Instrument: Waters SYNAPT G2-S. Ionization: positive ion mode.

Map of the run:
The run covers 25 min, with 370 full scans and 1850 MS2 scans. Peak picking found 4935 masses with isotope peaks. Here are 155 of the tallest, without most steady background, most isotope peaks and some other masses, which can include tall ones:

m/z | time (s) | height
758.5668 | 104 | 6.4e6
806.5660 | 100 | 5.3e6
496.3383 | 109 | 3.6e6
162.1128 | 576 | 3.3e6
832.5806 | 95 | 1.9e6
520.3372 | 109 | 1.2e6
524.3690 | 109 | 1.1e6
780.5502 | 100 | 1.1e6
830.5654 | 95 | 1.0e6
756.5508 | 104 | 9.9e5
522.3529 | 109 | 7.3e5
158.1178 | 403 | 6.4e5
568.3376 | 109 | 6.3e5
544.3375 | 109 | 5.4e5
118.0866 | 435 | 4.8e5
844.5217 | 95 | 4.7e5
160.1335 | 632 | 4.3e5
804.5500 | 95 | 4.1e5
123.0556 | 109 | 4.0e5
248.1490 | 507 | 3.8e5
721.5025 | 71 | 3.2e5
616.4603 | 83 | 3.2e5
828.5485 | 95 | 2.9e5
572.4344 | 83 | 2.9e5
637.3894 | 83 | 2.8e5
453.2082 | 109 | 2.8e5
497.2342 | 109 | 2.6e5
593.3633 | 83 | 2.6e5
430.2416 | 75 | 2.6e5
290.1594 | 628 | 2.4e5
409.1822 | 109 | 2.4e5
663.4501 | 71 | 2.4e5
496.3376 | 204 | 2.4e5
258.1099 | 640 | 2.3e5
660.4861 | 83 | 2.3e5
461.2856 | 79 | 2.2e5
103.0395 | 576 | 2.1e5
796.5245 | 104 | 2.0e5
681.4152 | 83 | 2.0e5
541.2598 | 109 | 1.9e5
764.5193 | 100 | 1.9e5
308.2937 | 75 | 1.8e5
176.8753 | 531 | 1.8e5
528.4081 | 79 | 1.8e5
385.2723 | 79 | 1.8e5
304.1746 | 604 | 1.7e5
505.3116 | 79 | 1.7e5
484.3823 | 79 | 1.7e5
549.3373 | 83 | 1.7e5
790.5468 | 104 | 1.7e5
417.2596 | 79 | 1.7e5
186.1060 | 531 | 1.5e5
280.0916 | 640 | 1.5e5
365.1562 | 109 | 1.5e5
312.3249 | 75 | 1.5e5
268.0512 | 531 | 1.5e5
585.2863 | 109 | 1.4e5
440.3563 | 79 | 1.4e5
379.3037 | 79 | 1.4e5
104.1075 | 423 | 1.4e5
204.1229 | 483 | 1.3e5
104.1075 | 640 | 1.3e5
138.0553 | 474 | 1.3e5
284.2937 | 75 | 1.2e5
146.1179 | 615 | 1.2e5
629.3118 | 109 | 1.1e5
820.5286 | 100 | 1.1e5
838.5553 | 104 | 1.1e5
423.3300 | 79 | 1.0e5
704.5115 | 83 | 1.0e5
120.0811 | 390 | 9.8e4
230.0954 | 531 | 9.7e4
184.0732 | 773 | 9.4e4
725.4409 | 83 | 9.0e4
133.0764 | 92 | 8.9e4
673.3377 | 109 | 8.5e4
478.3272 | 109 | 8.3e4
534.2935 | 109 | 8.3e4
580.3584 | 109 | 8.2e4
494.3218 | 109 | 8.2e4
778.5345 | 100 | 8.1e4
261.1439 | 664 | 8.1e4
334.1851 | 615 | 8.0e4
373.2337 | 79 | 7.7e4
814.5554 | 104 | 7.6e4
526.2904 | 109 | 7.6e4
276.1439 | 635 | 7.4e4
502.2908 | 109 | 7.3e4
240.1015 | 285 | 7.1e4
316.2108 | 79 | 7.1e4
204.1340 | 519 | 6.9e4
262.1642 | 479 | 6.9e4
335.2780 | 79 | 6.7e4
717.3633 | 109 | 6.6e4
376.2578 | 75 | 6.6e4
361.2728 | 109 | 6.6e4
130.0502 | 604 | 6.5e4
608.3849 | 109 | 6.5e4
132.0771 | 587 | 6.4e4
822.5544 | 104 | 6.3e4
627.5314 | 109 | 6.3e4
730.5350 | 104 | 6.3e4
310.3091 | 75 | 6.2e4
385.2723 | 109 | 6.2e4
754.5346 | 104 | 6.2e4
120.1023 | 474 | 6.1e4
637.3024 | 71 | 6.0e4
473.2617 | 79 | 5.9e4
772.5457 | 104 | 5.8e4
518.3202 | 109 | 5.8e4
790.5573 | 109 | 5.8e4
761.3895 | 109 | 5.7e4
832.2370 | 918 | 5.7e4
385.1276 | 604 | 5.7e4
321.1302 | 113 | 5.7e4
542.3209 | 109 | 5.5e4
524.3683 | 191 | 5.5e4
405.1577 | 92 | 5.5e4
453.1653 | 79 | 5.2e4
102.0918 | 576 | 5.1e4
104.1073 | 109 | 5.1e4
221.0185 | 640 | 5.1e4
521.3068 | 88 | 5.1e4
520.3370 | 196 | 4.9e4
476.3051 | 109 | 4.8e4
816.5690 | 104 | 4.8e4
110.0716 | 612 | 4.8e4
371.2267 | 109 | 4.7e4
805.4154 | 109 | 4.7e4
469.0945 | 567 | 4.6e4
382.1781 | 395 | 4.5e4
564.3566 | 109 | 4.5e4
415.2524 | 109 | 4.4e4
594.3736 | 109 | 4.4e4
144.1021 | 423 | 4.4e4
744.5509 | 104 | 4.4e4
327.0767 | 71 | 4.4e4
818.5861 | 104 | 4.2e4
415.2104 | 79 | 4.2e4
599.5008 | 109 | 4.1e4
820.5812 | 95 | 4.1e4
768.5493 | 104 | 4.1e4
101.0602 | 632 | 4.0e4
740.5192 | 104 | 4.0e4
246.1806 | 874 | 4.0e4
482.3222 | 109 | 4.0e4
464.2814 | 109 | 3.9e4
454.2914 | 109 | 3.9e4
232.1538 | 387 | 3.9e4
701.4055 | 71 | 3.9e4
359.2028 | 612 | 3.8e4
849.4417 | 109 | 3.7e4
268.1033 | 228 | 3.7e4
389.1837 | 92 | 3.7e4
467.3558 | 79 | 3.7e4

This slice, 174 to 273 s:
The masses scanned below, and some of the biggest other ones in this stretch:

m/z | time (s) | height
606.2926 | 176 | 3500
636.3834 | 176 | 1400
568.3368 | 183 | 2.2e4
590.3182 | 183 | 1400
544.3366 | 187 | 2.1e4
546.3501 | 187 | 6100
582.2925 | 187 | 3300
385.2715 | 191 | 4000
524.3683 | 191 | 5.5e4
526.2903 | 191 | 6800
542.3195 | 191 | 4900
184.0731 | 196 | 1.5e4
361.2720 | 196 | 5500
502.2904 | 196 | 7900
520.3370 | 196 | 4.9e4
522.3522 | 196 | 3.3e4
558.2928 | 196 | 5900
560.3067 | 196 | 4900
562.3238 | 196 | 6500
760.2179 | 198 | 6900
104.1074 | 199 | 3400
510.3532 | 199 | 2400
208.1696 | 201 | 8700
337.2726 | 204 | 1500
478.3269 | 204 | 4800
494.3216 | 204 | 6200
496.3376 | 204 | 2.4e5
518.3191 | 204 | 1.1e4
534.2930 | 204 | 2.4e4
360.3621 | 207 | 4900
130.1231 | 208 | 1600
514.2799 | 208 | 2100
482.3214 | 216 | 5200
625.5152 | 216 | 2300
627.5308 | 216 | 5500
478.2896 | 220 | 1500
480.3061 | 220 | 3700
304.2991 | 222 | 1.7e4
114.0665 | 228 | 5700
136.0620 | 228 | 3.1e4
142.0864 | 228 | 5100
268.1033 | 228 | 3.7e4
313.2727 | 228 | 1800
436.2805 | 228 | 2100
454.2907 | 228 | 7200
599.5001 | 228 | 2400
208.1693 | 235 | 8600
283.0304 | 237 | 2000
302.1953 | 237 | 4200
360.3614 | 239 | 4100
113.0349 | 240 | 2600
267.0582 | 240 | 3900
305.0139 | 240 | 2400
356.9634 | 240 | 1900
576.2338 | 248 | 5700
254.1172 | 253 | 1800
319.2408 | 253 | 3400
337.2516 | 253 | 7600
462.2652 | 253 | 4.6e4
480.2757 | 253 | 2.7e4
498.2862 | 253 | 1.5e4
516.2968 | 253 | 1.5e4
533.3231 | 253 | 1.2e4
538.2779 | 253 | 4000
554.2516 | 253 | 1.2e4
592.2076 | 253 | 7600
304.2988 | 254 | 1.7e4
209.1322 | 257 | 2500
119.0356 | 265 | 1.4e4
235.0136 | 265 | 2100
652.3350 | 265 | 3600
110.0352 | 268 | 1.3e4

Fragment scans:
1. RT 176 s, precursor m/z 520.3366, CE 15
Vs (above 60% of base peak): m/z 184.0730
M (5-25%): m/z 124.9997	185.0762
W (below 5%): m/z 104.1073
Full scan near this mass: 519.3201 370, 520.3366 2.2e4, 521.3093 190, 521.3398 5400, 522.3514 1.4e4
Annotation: Fragments are those of a lysophosphatidylcholine. Mass fits LPC 18:2, C26H50NO7P, as [M+H]+.
Peaks:
  104.1073: C5H14NO+
  124.9997: C2H6O4P+
  184.0730: C5H15NO4P+

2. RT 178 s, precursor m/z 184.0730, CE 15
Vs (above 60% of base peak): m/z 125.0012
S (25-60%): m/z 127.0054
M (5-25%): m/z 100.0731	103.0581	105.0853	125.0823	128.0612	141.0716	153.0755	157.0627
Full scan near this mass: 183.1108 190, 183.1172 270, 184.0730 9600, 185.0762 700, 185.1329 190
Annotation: Elutes with scan 1, whose fragments include this mass, so it may be a piece broken off in the ion source. Going by this scan only: Best ion formula, uncertain: C5H15NO4P+. Possibly formed in the source. (p = 0.66).
Peaks:
  125.0012: C2H6O4P+ (loss of C3H9N)
  157.0627: C4H14O4P+ (loss of HCN)

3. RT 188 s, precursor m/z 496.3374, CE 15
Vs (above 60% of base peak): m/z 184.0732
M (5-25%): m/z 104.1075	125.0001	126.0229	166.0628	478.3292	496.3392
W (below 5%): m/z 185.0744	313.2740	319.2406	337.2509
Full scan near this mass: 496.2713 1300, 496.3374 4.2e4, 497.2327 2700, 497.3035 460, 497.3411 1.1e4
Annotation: lysophosphatidylcholine; LPC 16:0; C24H50NO7P; [M+H]+.
Peaks:
  104.1075: C5H14NO+
  125.0001: C2H6O4P+
  166.0628: C5H13NO3P+
  184.0732: C5H15NO4P+
  478.3292: C24H49NO6P+ (loss of H2O)
  496.3392: C24H51NO7P+ precursor

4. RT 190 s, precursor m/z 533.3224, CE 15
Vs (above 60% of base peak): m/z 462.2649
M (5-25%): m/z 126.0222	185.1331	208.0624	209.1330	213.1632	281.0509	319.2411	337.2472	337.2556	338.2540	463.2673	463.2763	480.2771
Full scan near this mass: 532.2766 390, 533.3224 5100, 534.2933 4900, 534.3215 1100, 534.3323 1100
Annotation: Tentative: Taurocholic acid (C26H45NO7S, [M+NH4]+), CC(CCC(=O)NCCS(=O)(=O)O)C1CCC2C3C(O)CC4CC(O)CCC4(C)C3CC(O)C12C, or a close isomer.
Peaks:
  126.0222: C2H8NO3S+
  185.1331: C14H17+
  208.0624: C13H8N2O+•
  213.1632: C16H21+
  337.2472: C19H33N2O3+ (loss of C7H16O4S)
  480.2771: C26H42NO5S+ (loss of 2 H2O + NH3)

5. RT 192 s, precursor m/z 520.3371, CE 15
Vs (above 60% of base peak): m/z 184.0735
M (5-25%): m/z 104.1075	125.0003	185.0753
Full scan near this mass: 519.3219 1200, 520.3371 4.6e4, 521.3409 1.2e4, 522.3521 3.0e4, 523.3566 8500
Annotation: Lipid: LPC 18:2 (C26H50NO7P, [M+H]+).
Peaks:
  104.1075: C5H14NO+
  125.0003: C2H6O4P+
  184.0735: C5H15NO4P+

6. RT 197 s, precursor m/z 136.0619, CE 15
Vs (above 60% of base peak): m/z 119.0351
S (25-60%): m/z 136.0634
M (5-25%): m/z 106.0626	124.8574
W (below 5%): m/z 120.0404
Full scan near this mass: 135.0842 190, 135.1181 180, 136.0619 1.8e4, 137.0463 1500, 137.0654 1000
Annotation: Ion formula C5H6N5+; adduct and structure open. (p = 1.00).
Peaks:
  119.0351: C5H3N4+ (loss of NH3)
  136.0634: C5H6N5+ precursor

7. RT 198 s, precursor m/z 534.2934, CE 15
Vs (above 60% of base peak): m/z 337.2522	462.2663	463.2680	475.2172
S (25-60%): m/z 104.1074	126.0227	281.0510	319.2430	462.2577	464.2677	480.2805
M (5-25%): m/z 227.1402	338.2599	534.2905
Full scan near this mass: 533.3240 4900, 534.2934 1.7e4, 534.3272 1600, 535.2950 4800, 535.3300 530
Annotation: Elutes with scan 3, and the two masses fit one molecule, C24H50NO7P, as [M+H]+ there and [M+K]+ here. The ion is then C24H50KNO7P+.

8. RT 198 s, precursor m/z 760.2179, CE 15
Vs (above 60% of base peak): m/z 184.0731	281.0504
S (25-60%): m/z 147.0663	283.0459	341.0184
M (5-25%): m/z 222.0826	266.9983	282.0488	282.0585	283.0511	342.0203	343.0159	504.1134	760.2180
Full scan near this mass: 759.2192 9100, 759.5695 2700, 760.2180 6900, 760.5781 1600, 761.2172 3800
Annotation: Likely siloxane background ion. (p = 0.95) The spectrum may be mixed.

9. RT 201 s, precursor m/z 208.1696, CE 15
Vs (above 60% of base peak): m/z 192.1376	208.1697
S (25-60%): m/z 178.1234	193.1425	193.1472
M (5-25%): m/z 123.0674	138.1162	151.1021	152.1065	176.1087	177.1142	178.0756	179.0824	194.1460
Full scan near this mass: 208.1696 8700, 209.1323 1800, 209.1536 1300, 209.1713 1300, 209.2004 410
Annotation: Best ion formula, uncertain: C13H22NO+. (p = 0.57).
Possible structures for C13H21NO [M+H]+ (probability):
  CC(C)(C)c1ccc(O)c(C(C)(C)C)n1 (in silico) (0.14)
  other (0.86)
Peaks:
  123.0674: C7H9NO+•
  152.1065: C9H14NO+ (loss of C4H8)
  178.1234: C11H16NO+ (loss of C2H6)
  192.1376: C12H18NO+ (loss of CH4)
  193.1472: C12H19NO+•
  208.1697: C13H22NO+ precursor

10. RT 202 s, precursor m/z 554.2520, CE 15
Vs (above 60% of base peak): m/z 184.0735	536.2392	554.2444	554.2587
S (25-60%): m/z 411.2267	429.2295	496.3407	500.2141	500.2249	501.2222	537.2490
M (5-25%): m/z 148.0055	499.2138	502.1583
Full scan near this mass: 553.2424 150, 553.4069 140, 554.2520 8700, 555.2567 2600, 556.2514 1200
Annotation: Comes out with scan 4, and together they fit one molecule, C26H45NO7S, as [M+NH4]+ there and [M+K]+ here. From this scan alone: Mass differences fit 3 H2O to 500.2249. Tentative formulas, best first: C27H41NO9P+ 0.21.

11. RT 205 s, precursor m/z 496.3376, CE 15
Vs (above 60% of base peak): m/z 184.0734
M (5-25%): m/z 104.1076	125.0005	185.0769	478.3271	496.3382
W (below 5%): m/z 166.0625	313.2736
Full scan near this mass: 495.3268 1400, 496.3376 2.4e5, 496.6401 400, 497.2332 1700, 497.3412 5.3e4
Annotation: Fragments are those of a lysophosphatidylcholine. Mass fits LPC 16:0, C24H50NO7P, as [M+H]+. The spectrum gives chain length, not branching or attachment site.
Peaks:
  104.1076: C5H14NO+
  125.0005: C2H6O4P+
  166.0625: C5H13NO3P+
  184.0734: C5H15NO4P+
  313.2736: C19H37O3+ (loss of C5H14NO4P)
  478.3271: C24H49NO6P+ (loss of H2O)
  496.3382: C24H51NO7P+ precursor

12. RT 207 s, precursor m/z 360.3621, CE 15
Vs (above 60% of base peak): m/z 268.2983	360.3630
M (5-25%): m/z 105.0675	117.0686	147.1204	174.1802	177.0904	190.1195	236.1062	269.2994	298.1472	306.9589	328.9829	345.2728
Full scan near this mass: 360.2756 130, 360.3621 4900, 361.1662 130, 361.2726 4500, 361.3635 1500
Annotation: [M]+ of C25H46N; a weak lead is Cetalkonium, CCCCCCCCCCCCCCCC[N+](C)(C)Cc1ccccc1 or something close to it. (p = 0.61). Likely class: Benzene and substituted derivatives.
Peaks:
  268.2983: C18H38N+ (loss of C7H8)
  360.3630: C25H46N+ precursor

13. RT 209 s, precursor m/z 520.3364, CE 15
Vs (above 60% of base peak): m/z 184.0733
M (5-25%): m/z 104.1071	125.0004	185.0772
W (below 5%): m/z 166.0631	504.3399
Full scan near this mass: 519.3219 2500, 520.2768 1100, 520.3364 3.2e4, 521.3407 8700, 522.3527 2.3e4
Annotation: [M+H]+ of LPC 18:2, C26H50NO7P (rule-based lipid annotation).
Peaks:
  104.1071: C5H14NO+
  125.0004: C2H6O4P+
  166.0631: C5H13NO3P+
  184.0733: C5H15NO4P+

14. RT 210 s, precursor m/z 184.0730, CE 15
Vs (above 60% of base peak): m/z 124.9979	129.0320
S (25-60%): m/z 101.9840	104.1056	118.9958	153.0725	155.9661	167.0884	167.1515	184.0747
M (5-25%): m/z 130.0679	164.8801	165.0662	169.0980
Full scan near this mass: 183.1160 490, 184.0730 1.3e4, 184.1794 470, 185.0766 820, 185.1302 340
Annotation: This mass peaks at the same time as that of scan 1, which has this ion among its fragments, so it may be a piece broken off in the ion source. Without that clue: Ion formula C5H15NO4P+; adduct and structure open. A better scan would help confirm this. Much of the strong signal is not assigned to this ion.

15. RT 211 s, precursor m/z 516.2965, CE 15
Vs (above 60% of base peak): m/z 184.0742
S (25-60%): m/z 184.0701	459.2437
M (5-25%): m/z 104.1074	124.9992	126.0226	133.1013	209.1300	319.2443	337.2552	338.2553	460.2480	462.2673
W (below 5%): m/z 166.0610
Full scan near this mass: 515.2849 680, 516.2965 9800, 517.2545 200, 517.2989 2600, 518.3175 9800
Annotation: Mass differences fit 3 H2O to 462.2673. Fragments with one fitting formula: 133.1013 C10H13+, 104.1074 C5H14NO+.

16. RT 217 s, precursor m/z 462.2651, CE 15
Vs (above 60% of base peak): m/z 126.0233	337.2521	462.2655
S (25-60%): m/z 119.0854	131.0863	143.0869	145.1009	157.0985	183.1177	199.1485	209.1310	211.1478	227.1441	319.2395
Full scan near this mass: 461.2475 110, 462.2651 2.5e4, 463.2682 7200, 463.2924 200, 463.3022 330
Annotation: Best ion formula, uncertain: C26H40NO4S+. (p = 0.64).
Peaks:
  119.0854: C9H11+
  126.0233: C2H8NO3S+
  131.0863: C10H11+
  143.0869: C11H11+
  145.1009: C11H13+
  183.1177: C14H15+
  199.1485: C15H19+
  211.1478: C16H19+
  227.1441: C16H19O+
  337.2521: C24H33O+ (loss of C2H7NO3S)
  462.2655: C26H40NO4S+ precursor

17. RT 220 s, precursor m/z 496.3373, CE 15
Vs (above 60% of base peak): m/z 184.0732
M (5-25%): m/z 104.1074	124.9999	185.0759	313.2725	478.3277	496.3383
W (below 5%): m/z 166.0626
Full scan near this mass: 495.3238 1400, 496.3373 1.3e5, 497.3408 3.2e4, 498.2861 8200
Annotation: [M+H]+ of LPC 16:0, C24H50NO7P (rule-based lipid annotation).
Peaks:
  104.1074: C5H14NO+
  124.9999: C2H6O4P+
  166.0626: C5H13NO3P+
  184.0732: C5H15NO4P+
  313.2725: C19H37O3+ (loss of C5H14NO4P)
  478.3277: C24H49NO6P+ (loss of H2O)
  496.3383: C24H51NO7P+ precursor

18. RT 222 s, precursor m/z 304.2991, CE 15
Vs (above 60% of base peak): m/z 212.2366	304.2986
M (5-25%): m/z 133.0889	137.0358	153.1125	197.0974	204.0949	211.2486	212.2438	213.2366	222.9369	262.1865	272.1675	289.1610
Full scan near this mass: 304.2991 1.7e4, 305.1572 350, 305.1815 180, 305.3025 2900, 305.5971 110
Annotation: [M]+ of C21H38N; a weak lead is Benzododecinium, CCCCCCCCCCCC[N+](C)(C)Cc1ccccc1 or something close to it. (p = 0.57).
Peaks:
  212.2366: C14H30N+ (loss of C7H8)
  304.2986: C21H38N+ precursor

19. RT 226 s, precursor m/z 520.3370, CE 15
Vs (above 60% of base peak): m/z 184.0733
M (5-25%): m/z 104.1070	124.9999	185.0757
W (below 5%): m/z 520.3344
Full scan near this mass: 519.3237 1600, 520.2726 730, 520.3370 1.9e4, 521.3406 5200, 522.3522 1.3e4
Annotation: LPC 18:2, C26H50NO7P, [M+H]+; lysophosphatidylcholine by its class-specific fragments.
Peaks:
  104.1070: C5H14NO+
  124.9999: C2H6O4P+
  184.0733: C5H15NO4P+
  520.3344: C26H51NO7P+ precursor

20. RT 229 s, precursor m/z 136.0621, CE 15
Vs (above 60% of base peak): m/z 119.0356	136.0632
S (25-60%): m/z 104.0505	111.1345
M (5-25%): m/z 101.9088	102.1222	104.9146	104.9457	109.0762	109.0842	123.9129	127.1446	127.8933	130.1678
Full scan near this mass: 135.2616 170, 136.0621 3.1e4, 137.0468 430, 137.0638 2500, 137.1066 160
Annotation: Ion formula C5H6N5+; adduct and structure open. A better scan would help confirm this.

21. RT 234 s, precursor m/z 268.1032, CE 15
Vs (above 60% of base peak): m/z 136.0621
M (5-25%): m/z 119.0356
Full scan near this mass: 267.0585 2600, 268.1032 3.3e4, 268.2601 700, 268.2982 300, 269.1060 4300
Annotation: Tentatively Adenosine, Nc1ncnc2c1ncn2C1OC(CO)C(O)C1O (C10H13N5O4, [M+H]+). (p = 0.65).
Possible structures for C10H13N5O4 [M+H]+ (probability):
  Adenosine, Nc1ncnc2c1ncn2C1OC(CO)C(O)C1O (0.65)
  other (0.35)
Peaks:
  119.0356: C5H3N4+ (loss of C5H11NO4)
  136.0621: C5H6N5+ (loss of C5H8O4)

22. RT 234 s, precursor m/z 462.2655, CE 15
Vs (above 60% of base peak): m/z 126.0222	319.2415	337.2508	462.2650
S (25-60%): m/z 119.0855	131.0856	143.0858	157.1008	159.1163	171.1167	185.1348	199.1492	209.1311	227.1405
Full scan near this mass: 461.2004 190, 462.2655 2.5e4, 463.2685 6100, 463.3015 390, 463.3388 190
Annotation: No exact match. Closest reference: FA 18:3 amide of taurine ([M+H]+ 386.2360), shifted by +76.0313 (+C6H4). 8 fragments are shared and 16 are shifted. Formula C26H39NO4S, [M+H]+. Treat the relationship as a lead only.
Peaks:
  119.0855: C9H11+
  126.0222: C2H8NO3S+
  131.0856: C10H11+
  143.0858: C11H11+
  157.1008: C12H13+
  159.1163: C12H15+
  171.1167: C13H15+
  185.1348: C11H21S+
  199.1492: C15H19+
  319.2415: C24H31+
  337.2508: C24H33O+ (loss of C2H7NO3S)
  462.2650: C26H40NO4S+ precursor

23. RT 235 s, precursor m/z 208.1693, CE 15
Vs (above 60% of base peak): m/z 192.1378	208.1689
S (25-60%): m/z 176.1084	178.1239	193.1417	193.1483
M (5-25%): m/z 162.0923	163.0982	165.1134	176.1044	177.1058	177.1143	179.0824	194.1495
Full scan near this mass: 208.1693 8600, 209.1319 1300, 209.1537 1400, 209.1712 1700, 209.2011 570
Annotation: Best ion formula, uncertain: C13H22NO+.

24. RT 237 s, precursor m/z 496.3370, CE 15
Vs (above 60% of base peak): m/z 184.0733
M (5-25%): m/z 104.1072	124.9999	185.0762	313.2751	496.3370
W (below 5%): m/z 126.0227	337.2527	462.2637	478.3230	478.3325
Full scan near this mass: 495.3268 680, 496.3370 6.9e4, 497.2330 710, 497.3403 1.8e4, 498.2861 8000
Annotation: Fragments are those of a lysophosphatidylcholine. Mass fits LPC 16:0, C24H50NO7P, as [M+H]+.
Peaks:
  104.1072: C5H14NO+
  124.9999: C2H6O4P+
  184.0733: C5H15NO4P+
  313.2751: C19H37O3+ (loss of C5H14NO4P)
  478.3325: C24H49NO6P+ (loss of H2O)
  496.3370: C24H51NO7P+ precursor

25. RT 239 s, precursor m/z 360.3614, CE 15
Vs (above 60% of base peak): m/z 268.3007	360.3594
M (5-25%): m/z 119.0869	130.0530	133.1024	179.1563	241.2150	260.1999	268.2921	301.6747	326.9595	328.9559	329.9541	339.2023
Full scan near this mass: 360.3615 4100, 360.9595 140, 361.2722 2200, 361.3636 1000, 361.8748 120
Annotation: [M]+ of C25H46N; a weak lead is Cetalkonium, CCCCCCCCCCCCCCCC[N+](C)(C)Cc1ccccc1 or something close to it.

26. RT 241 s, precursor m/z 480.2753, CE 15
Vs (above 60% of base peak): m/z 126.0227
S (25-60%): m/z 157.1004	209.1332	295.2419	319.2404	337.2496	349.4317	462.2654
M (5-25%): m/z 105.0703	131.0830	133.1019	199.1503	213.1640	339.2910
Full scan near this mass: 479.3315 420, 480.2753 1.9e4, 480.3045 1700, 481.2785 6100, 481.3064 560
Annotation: This mass peaks at the same time as that of scan 4, and the two masses fit one molecule, C26H45NO7S, as [M+NH4]+ there and [M+H-2H2O]+ here. The ion is then C26H42NO5S+.
Peaks:
  105.0703: C8H9+
  126.0227: C2H8NO3S+
  133.1019: C10H13+
  157.1004: C12H13+
  209.1332: C16H17+
  213.1640: C16H21+
  295.2419: C22H31+ (loss of C4H11NO5S)
  319.2404: C24H31+
  339.2910: C21H39O3+ (loss of C5H3NO2S)
  462.2654: C26H40NO4S+ (loss of H2O)

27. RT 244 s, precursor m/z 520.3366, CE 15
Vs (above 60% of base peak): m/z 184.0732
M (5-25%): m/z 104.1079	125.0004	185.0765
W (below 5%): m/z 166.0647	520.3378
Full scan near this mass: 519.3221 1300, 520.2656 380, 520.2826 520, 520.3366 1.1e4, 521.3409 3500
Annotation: Fragments are those of a lysophosphatidylcholine. Mass fits LPC 18:2, C26H50NO7P, as [M+H]+.
Peaks:
  104.1079: C5H14NO+
  125.0004: C2H6O4P+
  184.0732: C5H15NO4P+
  520.3378: C26H51NO7P+ precursor

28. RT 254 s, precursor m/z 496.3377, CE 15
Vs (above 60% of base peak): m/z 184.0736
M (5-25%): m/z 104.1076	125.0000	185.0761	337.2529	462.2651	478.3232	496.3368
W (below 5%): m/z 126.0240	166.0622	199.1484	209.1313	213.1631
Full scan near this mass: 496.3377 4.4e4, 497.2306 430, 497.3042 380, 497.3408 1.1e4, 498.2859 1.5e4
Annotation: Level 3: LPC 16:0 | C24H50NO7P | [M+H]+.
Peaks:
  104.1076: C5H14NO+
  125.0000: C2H6O4P+
  166.0622: C5H13NO3P+
  184.0736: C5H15NO4P+
  337.2529: C17H38O4P+ (loss of C7H13NO3)
  496.3368: C24H51NO7P+ precursor

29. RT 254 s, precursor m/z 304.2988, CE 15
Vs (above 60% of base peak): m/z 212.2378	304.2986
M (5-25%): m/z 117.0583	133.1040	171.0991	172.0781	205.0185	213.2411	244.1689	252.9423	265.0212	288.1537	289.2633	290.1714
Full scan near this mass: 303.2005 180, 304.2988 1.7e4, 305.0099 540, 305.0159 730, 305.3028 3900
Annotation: [M]+ of C21H38N; a weak lead is Benzododecinium, CCCCCCCCCCCC[N+](C)(C)Cc1ccccc1 or something close to it. (p = 0.57).
Peaks:
  212.2378: C14H30N+ (loss of C7H8)
  304.2986: C21H38N+ precursor

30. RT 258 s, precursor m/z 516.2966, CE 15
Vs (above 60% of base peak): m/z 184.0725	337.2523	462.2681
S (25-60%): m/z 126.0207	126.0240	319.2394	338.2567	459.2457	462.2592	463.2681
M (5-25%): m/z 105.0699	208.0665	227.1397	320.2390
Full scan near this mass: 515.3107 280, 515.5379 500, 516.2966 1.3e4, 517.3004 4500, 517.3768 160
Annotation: Mass differences fit 3 H2O to 462.2681. Fragments with one fitting formula: 105.0699 C8H9+.

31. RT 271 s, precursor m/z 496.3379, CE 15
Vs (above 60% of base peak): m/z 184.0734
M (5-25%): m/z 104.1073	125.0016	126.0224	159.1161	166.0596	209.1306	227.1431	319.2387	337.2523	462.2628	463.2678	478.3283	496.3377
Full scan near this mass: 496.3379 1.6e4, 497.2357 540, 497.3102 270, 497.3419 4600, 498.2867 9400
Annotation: Lipid: LPC 16:0 (C24H50NO7P, [M+H]+). Branching and the place of the chain on the backbone are not determined.
Peaks:
  104.1073: C5H14NO+
  159.1161: C12H15+
  184.0734: C5H15NO4P+
  209.1306: C9H22O3P+
  227.1431: C16H19O+
  319.2387: C17H36O3P+ (loss of C7H15NO4)
  337.2523: C17H38O4P+ (loss of C7H13NO3)
  478.3283: C24H49NO6P+ (loss of H2O)
  496.3377: C24H51NO7P+ precursor

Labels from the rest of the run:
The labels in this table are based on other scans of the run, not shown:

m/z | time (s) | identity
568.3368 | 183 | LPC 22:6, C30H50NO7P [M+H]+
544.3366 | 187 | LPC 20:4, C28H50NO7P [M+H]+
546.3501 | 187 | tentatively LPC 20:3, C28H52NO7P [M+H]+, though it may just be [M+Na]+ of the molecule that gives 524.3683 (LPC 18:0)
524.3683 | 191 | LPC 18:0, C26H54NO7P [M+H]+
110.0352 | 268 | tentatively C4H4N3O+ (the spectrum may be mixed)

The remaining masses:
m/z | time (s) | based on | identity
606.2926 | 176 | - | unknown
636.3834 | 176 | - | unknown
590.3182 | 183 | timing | probably [M+Na]+ of the molecule that gives 568.3368 (LPC 22:6)
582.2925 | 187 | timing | probably [M+K]+ of the molecule that gives 544.3366 (LPC 20:4)
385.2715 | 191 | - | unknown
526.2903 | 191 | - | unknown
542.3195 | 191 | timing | probably [M+Na]+ of the molecule that gives 520.3370 (LPC 18:2)
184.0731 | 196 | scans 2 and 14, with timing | C5H15NO4P+, probably an in-source fragment of the molecule that gives 520.3370 (LPC 18:2)
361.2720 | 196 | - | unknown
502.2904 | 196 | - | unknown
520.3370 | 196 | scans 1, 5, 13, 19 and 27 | LPC 18:2, C26H50NO7P [M+H]+
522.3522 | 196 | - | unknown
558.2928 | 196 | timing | probably [M+K]+ of the molecule that gives 520.3370 (LPC 18:2)
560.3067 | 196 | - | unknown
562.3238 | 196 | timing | probably [M+K]+ of the molecule that gives 524.3683 (LPC 18:0)
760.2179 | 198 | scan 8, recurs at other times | probably a siloxane background ion (perhaps background, or a peak's tail)
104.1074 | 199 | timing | probably an in-source fragment of the molecule that gives 496.3376 (LPC 16:0)
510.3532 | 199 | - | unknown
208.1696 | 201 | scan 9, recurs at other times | tentatively C13H22NO+ (perhaps background, or a peak's tail)
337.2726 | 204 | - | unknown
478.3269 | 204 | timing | probably [M+H-H2O]+ of the molecule that gives 496.3376 (LPC 16:0)
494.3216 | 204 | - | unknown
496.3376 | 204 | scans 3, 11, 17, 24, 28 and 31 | LPC 16:0, C24H50NO7P [M+H]+
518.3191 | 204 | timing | probably [M+Na]+ of the molecule that gives 496.3376 (LPC 16:0)
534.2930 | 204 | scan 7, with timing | probably [M+K]+ of the molecule that gives 496.3376 (LPC 16:0)
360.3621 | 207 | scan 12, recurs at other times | tentatively Cetalkonium or an isomer, C25H46N [M]+, usually a lab contaminant (perhaps background, or a peak's tail)
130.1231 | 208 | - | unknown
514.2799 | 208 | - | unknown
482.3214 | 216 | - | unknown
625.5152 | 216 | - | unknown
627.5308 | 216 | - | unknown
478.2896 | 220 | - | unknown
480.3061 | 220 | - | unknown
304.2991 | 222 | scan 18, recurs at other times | tentatively Benzododecinium or an isomer, C21H38N [M]+, usually a lab contaminant (perhaps background, or a peak's tail)
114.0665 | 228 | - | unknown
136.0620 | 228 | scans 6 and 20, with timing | C5H6N5+, probably an in-source fragment of the molecule that gives 268.1033 (tentatively Adenosine)
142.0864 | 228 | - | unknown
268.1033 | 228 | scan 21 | tentatively Adenosine, C10H13N5O4 [M+H]+
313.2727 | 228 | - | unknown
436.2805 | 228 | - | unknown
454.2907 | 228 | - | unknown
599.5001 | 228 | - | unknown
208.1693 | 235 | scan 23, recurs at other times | tentatively C13H22NO+ (perhaps background, or a peak's tail)
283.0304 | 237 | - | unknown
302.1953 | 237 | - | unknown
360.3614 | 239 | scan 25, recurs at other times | tentatively Cetalkonium or an isomer, C25H46N [M]+, usually a lab contaminant (perhaps background, or a peak's tail)
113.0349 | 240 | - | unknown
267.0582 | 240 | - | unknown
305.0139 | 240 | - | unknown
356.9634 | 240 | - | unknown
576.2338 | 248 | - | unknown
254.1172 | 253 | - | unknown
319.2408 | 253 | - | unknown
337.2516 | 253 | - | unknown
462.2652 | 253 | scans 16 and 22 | probably C26H39NO4S [M+H]+
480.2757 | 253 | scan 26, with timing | probably [M+H-2H2O]+ of the molecule that gives 533.3231 (tentatively Taurocholic acid or an isomer)
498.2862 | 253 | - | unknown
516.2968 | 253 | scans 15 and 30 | unknown
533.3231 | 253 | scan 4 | tentatively Taurocholic acid or an isomer, C26H45NO7S [M+NH4]+
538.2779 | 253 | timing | probably [M+Na]+ of the molecule that gives 533.3231 (tentatively Taurocholic acid or an isomer)
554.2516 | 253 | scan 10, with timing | probably [M+K]+ of the molecule that gives 533.3231 (tentatively Taurocholic acid or an isomer)
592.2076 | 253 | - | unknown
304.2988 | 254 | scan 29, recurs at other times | tentatively Benzododecinium or an isomer, C21H38N [M]+, usually a lab contaminant (perhaps background, or a peak's tail)
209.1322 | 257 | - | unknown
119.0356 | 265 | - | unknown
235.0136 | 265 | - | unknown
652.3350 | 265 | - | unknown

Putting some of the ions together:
- At 183 s, 2 masses probably come from one molecule, LPC 22:6 (C30H50NO7P): 568.3368 [M+H]+ and 590.3182 [M+Na]+.
- At 187 s, 2 masses probably come from one molecule, LPC 20:4 (C28H50NO7P): 544.3366 [M+H]+ and 582.2925 [M+K]+.
- At 191 s, 2 masses probably come from one molecule, LPC 18:0 (C26H54NO7P): 524.3683 [M+H]+ and 562.3238 [M+K]+.
- At 196 s, 4 masses probably come from one molecule, LPC 18:2 (C26H50NO7P): 520.3370 [M+H]+, 542.3195 [M+Na]+, 558.2928 [M+K]+ and 184.0731 fragment.
- At 204 s, 5 masses probably come from one molecule, LPC 16:0 (C24H50NO7P): 496.3376 [M+H]+, 518.3191 [M+Na]+, 534.2930 [M+K]+, 478.3269 [M+H-H2O]+ and 104.1074 fragment.
- At 228 s, 2 masses probably come from one molecule, tentatively Adenosine (C10H13N5O4): 268.1033 [M+H]+ and 136.0620 fragment.
- At 253 s, 4 masses probably come from one molecule, tentatively Taurocholic acid or an isomer (C26H45NO7S): 533.3231 [M+NH4]+, 538.2779 [M+Na]+, 554.2516 [M+K]+ and 480.2757 [M+H-2H2O]+.